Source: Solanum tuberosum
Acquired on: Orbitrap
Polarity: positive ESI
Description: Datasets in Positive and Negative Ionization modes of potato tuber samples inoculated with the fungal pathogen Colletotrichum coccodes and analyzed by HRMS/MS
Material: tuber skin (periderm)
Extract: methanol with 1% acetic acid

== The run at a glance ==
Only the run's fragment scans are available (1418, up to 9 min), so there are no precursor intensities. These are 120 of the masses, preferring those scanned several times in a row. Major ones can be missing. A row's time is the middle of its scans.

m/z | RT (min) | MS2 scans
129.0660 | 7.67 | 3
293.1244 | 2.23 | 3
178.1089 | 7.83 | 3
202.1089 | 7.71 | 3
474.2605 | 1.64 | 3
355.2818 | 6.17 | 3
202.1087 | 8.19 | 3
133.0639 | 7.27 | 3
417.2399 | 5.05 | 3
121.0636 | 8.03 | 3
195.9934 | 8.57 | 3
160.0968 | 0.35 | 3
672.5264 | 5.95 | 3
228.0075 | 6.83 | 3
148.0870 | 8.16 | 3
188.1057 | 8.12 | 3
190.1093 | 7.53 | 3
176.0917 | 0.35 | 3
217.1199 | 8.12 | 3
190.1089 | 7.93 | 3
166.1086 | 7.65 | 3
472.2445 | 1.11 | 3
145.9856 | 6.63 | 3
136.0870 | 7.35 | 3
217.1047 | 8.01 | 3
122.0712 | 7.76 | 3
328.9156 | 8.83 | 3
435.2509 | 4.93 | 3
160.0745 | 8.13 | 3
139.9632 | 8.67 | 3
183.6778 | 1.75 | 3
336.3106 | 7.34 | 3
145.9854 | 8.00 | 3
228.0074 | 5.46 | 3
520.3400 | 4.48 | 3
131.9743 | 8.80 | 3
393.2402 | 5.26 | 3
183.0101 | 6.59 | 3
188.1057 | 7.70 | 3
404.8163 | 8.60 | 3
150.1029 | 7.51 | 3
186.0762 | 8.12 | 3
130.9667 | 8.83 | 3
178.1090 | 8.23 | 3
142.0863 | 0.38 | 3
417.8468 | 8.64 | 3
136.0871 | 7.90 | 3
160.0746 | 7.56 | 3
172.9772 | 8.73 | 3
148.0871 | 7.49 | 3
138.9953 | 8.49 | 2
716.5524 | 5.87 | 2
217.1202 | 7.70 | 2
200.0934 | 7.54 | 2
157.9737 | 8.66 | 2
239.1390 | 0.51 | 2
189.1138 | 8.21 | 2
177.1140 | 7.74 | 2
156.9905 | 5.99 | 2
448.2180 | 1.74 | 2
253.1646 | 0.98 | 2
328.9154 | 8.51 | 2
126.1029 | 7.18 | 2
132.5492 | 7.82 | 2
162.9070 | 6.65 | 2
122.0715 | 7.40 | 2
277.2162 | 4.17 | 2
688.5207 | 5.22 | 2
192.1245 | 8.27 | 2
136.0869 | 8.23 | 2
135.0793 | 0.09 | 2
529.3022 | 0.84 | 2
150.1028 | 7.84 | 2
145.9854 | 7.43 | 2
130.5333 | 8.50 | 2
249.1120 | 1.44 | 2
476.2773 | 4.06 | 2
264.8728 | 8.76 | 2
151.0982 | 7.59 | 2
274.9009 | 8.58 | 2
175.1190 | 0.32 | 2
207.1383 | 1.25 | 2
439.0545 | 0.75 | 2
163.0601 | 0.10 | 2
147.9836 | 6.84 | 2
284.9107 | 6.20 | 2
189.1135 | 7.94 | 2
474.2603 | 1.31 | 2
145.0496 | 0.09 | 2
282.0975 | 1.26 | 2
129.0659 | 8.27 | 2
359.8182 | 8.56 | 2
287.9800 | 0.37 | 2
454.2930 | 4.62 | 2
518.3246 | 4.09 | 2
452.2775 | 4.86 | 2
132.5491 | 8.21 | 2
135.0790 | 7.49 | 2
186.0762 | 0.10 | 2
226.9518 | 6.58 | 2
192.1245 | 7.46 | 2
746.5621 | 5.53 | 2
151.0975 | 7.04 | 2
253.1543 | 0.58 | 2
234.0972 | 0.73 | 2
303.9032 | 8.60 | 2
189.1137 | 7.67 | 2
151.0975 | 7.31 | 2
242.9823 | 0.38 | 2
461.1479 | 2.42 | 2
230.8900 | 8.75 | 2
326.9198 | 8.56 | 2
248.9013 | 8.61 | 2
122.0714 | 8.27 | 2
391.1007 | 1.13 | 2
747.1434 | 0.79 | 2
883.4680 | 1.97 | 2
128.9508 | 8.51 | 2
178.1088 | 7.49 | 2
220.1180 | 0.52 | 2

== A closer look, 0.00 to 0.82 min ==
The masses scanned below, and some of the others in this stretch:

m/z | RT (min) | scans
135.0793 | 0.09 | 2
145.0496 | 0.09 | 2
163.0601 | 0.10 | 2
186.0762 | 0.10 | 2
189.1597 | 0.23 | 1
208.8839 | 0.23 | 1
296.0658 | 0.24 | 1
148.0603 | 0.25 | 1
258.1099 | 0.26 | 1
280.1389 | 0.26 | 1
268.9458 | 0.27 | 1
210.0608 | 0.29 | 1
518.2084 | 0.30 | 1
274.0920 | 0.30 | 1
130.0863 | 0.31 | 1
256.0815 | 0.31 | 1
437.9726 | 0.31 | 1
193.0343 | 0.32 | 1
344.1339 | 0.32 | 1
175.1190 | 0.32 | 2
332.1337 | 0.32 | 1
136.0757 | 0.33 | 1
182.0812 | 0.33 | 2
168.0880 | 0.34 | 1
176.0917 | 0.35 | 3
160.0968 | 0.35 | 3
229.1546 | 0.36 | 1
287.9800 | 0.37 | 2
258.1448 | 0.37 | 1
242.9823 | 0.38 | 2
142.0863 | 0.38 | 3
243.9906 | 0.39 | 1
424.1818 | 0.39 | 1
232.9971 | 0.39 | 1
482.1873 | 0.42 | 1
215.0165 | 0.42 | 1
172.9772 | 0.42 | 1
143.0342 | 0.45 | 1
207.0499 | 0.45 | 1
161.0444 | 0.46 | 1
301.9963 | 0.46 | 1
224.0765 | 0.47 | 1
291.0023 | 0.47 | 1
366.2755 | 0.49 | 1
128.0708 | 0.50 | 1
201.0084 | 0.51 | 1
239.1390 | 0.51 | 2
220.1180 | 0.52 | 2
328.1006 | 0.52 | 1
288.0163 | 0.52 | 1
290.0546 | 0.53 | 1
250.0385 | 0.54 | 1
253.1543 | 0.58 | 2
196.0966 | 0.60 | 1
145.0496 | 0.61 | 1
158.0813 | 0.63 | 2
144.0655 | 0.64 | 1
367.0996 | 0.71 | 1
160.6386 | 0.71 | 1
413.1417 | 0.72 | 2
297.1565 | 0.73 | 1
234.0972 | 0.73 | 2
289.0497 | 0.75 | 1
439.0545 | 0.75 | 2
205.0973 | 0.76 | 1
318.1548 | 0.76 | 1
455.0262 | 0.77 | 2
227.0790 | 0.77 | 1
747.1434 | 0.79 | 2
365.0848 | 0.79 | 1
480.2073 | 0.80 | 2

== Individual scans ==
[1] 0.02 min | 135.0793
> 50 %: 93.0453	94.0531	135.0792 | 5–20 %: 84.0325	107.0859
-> Low-mass fragments fit 107.0859 C8H11+, 93.0453 C5H5N2+.

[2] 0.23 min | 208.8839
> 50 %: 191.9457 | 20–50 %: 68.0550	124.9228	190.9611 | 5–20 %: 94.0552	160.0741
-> Likely inorganic or metal-containing ion.

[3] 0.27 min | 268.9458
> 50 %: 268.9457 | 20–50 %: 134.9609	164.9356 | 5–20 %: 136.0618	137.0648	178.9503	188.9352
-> Likely inorganic or metal-containing ion.

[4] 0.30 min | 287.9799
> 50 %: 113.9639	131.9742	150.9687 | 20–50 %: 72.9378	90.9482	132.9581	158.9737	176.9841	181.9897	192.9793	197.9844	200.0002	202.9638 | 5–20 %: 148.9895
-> Likely inorganic or metal-containing ion.

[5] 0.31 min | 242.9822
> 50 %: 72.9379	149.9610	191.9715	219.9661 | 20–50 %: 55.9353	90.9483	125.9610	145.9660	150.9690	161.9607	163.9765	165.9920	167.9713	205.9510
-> Likely inorganic or metal-containing ion.

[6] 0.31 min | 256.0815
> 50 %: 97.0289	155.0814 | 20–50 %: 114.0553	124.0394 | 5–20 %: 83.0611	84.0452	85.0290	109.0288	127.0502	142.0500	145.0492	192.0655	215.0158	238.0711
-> The ion is C11H14NO6+. A better scan would help confirm this.
Annotated peaks:
84.0452 C4H6NO+
85.0290 C4H5O2+
97.0289 C5H5O2+
109.0288 C6H5O2+
114.0553 C5H8NO2+
124.0394 C6H6NO2+
142.0500 C6H8NO3+
145.0492 C6H9O4+
192.0655 C10H10NO3+ (CH2O2 + H2O lost)
238.0711 C11H12NO5+ (H2O lost)

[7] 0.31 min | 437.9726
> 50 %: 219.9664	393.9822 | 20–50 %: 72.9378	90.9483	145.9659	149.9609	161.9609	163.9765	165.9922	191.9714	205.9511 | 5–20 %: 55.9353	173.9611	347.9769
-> Likely inorganic or metal-containing ion.

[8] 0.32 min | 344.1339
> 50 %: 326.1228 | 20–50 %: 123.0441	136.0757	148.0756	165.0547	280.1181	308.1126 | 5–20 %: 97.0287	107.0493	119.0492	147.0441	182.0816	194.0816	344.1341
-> Ion C15H22NO8+, likely [M+H]+ of C15H21NO8; structure open. Likely class: Carboxylic acids and derivatives.
Annotated peaks:
97.0287 C5H5O2+
107.0493 C7H7O+
119.0492 C8H7O+
123.0441 C7H7O2+
136.0757 C8H10NO+
147.0441 C9H7O2+
148.0756 C9H10NO+
165.0547 C9H9O3+
182.0816 C9H12NO3+
194.0816 C10H12NO3+
280.1181 C14H18NO5+ (CH2O2 + H2O lost)
308.1126 C15H18NO6+ (2 H2O lost)
326.1228 C15H20NO7+ (H2O lost)
344.1341 C15H22NO8+ precursor
Candidates for C15H21NO8 [M+H]+, with the chance of each:
N-(1-deoxy-fructopyranos-1-yl)-tyrosine betaine, O=C(O)C(Cc1ccc(O)cc1)NCC1(O)OCC(O)C(O)C1O: 0.18
N-Fructosyl tyrosine, O=C(O)C(Cc1ccc(O)cc1)NCC1(O)OC(CO)C(O)C1O: 0.17
O=C(O)C(Cc1ccc(O)cc1)NCC(=O)C(O)C(O)C(O)CO: 0.03
none of these: 0.62

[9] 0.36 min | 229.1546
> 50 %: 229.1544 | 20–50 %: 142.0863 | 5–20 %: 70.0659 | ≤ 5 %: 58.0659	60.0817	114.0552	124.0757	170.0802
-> [M]+ of C11H21N2O3, probably Tmap, CC(C(=O)N1CCCC1C(=O)[O-])[N+](C)(C)C. Likely class: Carboxylic acids and derivatives.
Annotated peaks:
58.0659 C3H8N+
60.0817 C3H10N+ protonated trimethylamine
70.0659 C4H8N+ pyrrolinium (proline/pyrrolidine immonium)
114.0552 C5H8NO2+
124.0757 C7H10NO+
142.0863 C7H12NO2+ (C4H9NO lost)
229.1544 C11H21N2O3+ precursor
Candidates for C11H20N2O3 [M]+, with the chance of each:
Tmap, CC(C(=O)N1CCCC1C(=O)[O-])[N+](C)(C)C: 0.71
none of these: 0.29

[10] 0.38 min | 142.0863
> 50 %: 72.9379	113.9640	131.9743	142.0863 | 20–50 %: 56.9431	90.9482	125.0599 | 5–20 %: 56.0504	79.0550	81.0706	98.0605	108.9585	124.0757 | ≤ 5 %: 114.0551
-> The ion is C7H12NO2+. Much of the strong signal is not assigned to this ion.

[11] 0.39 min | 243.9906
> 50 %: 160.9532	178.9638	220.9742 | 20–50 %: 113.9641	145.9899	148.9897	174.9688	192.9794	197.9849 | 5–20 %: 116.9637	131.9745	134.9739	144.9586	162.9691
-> Likely inorganic or metal-containing ion.

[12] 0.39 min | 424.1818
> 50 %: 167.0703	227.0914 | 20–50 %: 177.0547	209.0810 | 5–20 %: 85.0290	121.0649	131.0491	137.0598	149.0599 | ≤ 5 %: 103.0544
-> Ion C17H30NO11+, likely [M+NH4]+ of C17H26O11; structure open.
Annotated peaks:
85.0290 C4H5O2+
103.0544 C8H7+
121.0649 C8H9O+
131.0491 C9H7O+
137.0598 C8H9O2+
149.0599 C9H9O2+
167.0703 C9H11O3+
177.0547 C10H9O3+
209.0810 C11H13O4+
227.0914 C11H15O5+
Candidates for C17H26O11 [M+NH4]+, with the chance of each:
COc1cc(C(O)C(O)CO)cc(OC)c1OC1OC(CO)C(O)C(O)C1O: 0.15
COc1cc(C(O)C(CO)OC2OC(CO)C(O)C(O)C2O)cc(OC)c1O: 0.13
COc1cc(C(OC2OC(CO)C(O)C(O)C2O)C(O)CO)cc(OC)c1O: 0.12
COc1cc(C(O)C(O)COC2OC(CO)C(O)C(O)C2O)cc(OC)c1O: 0.03
none of these: 0.57

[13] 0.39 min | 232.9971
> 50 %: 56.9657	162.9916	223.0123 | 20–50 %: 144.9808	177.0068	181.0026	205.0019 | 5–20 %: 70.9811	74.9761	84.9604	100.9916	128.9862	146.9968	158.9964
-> Reads as calcium adduct ion (CaC6H9O7+).

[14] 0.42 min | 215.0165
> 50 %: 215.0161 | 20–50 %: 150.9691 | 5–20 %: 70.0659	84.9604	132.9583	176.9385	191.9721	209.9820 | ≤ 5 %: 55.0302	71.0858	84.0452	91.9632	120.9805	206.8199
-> Likely inorganic or metal-containing ion.

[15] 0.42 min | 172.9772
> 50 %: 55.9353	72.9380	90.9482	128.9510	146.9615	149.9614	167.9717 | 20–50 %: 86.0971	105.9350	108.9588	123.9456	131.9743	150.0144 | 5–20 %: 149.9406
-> Likely inorganic or metal-containing ion.

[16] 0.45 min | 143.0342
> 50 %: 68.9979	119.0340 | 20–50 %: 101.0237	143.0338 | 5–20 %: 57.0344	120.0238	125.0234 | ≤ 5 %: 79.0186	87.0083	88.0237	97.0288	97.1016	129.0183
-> The ion is C6H7O4+.

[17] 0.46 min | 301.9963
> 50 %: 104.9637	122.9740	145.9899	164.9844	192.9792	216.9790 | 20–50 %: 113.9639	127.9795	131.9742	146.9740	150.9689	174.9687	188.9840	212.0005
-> Likely inorganic or metal-containing ion.

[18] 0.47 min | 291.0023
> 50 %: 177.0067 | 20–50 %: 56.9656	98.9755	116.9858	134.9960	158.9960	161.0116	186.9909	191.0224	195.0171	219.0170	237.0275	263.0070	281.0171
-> Reads as calcium adduct ion (CaC8H11O9+).

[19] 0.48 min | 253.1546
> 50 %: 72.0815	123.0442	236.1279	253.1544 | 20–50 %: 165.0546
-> [M+H]+ of C13H20N2O3, probably N-(4-aminobutyl)-3-(3,4-dihydroxyphenyl)propanimidic acid, NCCCCNC(=O)CCc1ccc(O)c(O)c1. Likely class: Phenols.
Annotated peaks:
72.0815 C4H10N+ from *CCCCN
123.0442 C7H7O2+ from *Cc1ccc(O)c(O)c1
165.0546 C9H9O3+ from *C(=O)CCc1ccc(O)c(O)c1
236.1279 C13H18NO3+ (NH3 lost)
253.1544 C13H21N2O3+ precursor
Candidates for C13H20N2O3 [M+H]+, with the chance of each:
N-(4-aminobutyl)-3-(3,4-dihydroxyphenyl)propanimidic acid, NCCCCNC(=O)CCc1ccc(O)c(O)c1: 0.77
none of these: 0.23

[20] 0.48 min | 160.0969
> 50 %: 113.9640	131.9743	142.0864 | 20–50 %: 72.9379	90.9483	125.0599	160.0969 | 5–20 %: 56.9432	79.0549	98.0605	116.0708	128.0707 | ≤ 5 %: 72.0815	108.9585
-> Ion formula probably C7H14NO3+. Much of the strong signal is not assigned to this ion.

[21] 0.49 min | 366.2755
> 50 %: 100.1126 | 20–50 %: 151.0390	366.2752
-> Ion C20H36N3O3+, likely [M+H]+ of C20H35N3O3; structure open.
Annotated peaks:
100.1126 C6H14N+
151.0390 C8H7O3+
366.2752 C20H36N3O3+ precursor
Candidates for C20H35N3O3 [M+H]+, with the chance of each:
COc1cc(C(=O)N(CCCCN(C)C)CCCCN(C)C)ccc1O (in silico): 0.20
none of these: 0.80

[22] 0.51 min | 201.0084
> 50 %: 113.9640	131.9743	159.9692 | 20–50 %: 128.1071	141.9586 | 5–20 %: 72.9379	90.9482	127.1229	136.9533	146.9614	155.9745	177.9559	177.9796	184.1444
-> Likely inorganic or metal-containing ion.

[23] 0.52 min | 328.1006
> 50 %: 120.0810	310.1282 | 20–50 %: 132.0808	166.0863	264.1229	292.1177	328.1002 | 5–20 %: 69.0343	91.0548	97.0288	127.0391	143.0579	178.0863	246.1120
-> Low-mass fragments fit 132.0808 C9H10N+, 127.0391 C6H7O3+, 120.0810 C8H10N+, 97.0288 C5H5O2+, 91.0548 C7H7+, 69.0343 C4H5O+.

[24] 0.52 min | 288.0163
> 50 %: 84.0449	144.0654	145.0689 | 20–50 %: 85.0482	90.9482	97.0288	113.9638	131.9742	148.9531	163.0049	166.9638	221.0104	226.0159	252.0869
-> Reads as iron adduct ion (FeC9H14NO6+).

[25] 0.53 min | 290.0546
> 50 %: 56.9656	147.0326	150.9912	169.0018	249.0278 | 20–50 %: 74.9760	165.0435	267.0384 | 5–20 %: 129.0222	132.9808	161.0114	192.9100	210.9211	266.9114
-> Reads as calcium adduct ion (CaC9H16NO7+).

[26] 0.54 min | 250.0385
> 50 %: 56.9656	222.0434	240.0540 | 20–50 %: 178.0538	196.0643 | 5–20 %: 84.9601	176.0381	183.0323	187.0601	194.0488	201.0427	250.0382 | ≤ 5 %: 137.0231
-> Reads as calcium adduct ion (CaC10H12NO4+).

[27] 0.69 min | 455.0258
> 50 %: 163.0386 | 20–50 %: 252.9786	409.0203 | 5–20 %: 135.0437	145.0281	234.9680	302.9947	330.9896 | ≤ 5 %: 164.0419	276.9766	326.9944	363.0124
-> Precursor loses CH2O2 to 409.0203. Ranked ion formulas (unconfirmed): C15H17Cl2N2O10+ 0.19.

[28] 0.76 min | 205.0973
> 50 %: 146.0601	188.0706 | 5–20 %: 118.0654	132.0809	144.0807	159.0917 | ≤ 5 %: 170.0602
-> [M+H]+, C11H12N2O2, NC(Cc1c[nH]c2ccccc12)C(=O)O, Tryptophan [level 2] Ambiguous: O=C(O)CNCc1c[nH]c2ccccc12 fits too. (Indoles and derivatives).
Annotated peaks:
118.0654 C8H8N+ (C3H5NO2 lost)
132.0809 C9H10N+ (C2H3NO2 lost)
144.0807 C10H10N+ (CH3NO2 lost)
146.0601 C9H8NO+ (C2H5NO lost)
159.0917 C10H11N2+ (CH2O2 lost)
170.0602 C11H8NO+ (H2O + NH3 lost)
188.0706 C11H10NO2+ (NH3 lost)

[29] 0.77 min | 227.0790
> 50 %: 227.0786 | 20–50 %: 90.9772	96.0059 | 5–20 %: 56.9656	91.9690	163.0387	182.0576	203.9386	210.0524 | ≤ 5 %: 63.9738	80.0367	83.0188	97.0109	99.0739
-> Appears at about the same time as scan 28, and together they fit one molecule, C11H12N2O2, as [M+H]+ there and [M+Na]+ here. So this ion is probably C11H12N2NaO2+.
Annotated peaks:
80.0367 C4H4N2+•
96.0059 C2H3NNaO2+
182.0576 C10H9NNaO+ (CH3NO lost)
210.0524 C11H9NNaO2+ (NH3 lost)
227.0786 C11H12N2NaO2+ precursor
Candidates for C11H12N2O2 [M+Na]+, with the chance of each:
Tryptophan, NC(Cc1c[nH]c2ccccc12)C(=O)O: 0.34
none of these: 0.66

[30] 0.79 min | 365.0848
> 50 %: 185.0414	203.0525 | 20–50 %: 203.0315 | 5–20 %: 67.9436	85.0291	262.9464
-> Precursor loses C6H10O5 to 203.0315. Low-mass fragments fit 85.0291 C4H5O2+.

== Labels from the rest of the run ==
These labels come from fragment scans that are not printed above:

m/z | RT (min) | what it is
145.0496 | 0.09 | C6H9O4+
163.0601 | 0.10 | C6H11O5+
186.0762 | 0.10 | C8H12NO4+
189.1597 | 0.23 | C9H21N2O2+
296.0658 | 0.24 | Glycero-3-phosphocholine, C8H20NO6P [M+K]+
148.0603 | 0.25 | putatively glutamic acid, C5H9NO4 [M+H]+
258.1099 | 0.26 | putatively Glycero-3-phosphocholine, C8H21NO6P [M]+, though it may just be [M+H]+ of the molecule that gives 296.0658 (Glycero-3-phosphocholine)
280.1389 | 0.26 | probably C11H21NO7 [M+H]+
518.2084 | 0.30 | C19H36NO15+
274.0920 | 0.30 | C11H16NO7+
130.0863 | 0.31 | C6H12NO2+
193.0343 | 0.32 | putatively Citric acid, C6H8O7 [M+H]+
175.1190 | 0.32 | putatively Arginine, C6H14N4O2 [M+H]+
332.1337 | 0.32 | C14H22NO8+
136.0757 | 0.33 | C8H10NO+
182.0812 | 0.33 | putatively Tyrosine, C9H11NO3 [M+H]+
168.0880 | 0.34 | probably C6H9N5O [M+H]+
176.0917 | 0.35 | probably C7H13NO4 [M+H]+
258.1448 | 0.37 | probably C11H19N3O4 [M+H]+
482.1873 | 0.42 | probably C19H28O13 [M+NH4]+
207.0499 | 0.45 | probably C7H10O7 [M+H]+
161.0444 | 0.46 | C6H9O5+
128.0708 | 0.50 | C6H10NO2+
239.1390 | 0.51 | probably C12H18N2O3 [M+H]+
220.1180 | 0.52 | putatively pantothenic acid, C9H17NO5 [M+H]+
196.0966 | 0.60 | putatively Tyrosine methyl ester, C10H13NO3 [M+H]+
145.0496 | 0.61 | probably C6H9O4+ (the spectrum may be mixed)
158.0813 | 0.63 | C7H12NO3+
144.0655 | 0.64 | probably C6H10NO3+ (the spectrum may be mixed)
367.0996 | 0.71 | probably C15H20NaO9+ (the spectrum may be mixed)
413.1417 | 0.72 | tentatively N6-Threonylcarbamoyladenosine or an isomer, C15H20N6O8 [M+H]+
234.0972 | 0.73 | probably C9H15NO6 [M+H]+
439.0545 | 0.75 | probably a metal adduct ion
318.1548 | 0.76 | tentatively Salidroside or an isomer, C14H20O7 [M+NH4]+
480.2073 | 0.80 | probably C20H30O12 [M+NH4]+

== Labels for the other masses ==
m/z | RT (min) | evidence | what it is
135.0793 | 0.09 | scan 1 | unknown
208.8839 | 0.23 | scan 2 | probably an inorganic or metal-containing ion
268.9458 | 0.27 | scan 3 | probably an inorganic or metal-containing ion
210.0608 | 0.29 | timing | probably [M+NH4]+ of the molecule that gives 193.0343 (putatively Citric acid)
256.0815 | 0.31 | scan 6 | probably C11H14NO6+
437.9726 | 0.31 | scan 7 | probably an inorganic or metal-containing ion
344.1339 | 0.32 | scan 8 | probably C15H21NO8 [M+H]+
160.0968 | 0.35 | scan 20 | tentatively C7H14NO3+ (the spectrum may be mixed)
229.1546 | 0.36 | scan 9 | likely Tmap, C11H21N2O3 [M]+
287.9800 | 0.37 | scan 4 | probably an inorganic or metal-containing ion
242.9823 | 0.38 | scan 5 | probably an inorganic or metal-containing ion
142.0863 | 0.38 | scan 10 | probably C7H12NO2+ (the spectrum may be mixed)
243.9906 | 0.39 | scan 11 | probably an inorganic or metal-containing ion
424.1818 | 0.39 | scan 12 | probably C17H26O11 [M+NH4]+
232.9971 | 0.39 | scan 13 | probably a calcium adduct ion
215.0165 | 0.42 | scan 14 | probably an inorganic or metal-containing ion
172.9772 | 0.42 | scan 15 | probably an inorganic or metal-containing ion
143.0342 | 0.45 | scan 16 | probably C6H7O4+
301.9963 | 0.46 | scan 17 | probably an inorganic or metal-containing ion
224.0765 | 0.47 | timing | probably [M+NH4]+ of the molecule that gives 207.0499 (C7H10O7)
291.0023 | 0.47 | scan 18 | probably a calcium adduct ion
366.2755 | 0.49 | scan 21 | probably C20H35N3O3 [M+H]+
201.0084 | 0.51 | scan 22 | probably an inorganic or metal-containing ion
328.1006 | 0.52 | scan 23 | unknown
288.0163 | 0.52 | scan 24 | probably an iron adduct ion
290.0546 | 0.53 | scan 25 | probably a calcium adduct ion
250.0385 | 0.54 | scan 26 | probably a calcium adduct ion
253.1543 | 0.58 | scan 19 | likely N-(4-aminobutyl)-3-(3,4-dihydroxyphenyl)propanimidic acid, C13H20N2O3 [M+H]+
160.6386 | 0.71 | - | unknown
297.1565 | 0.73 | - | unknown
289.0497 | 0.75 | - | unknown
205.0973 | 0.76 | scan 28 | putatively Tryptophan or an isomer, C11H12N2O2 [M+H]+
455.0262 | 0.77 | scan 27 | unknown
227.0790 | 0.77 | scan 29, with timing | probably [M+Na]+ of the molecule that gives 205.0973 (putatively Tryptophan or an isomer)
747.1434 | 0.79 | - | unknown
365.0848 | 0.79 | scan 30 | unknown

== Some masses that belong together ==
- At 0.32 min, 2 masses probably come from one molecule, putatively Citric acid (C6H8O7): 193.0343 [M+H]+ and 210.0608 [M+NH4]+.
- At 0.45 min, 2 masses probably come from one molecule, C7H10O7: 207.0499 [M+H]+ and 224.0765 [M+NH4]+.
- At 0.76 min, 2 masses probably come from one molecule, putatively Tryptophan or an isomer (C11H12N2O2): 205.0973 [M+H]+ and 227.0790 [M+Na]+.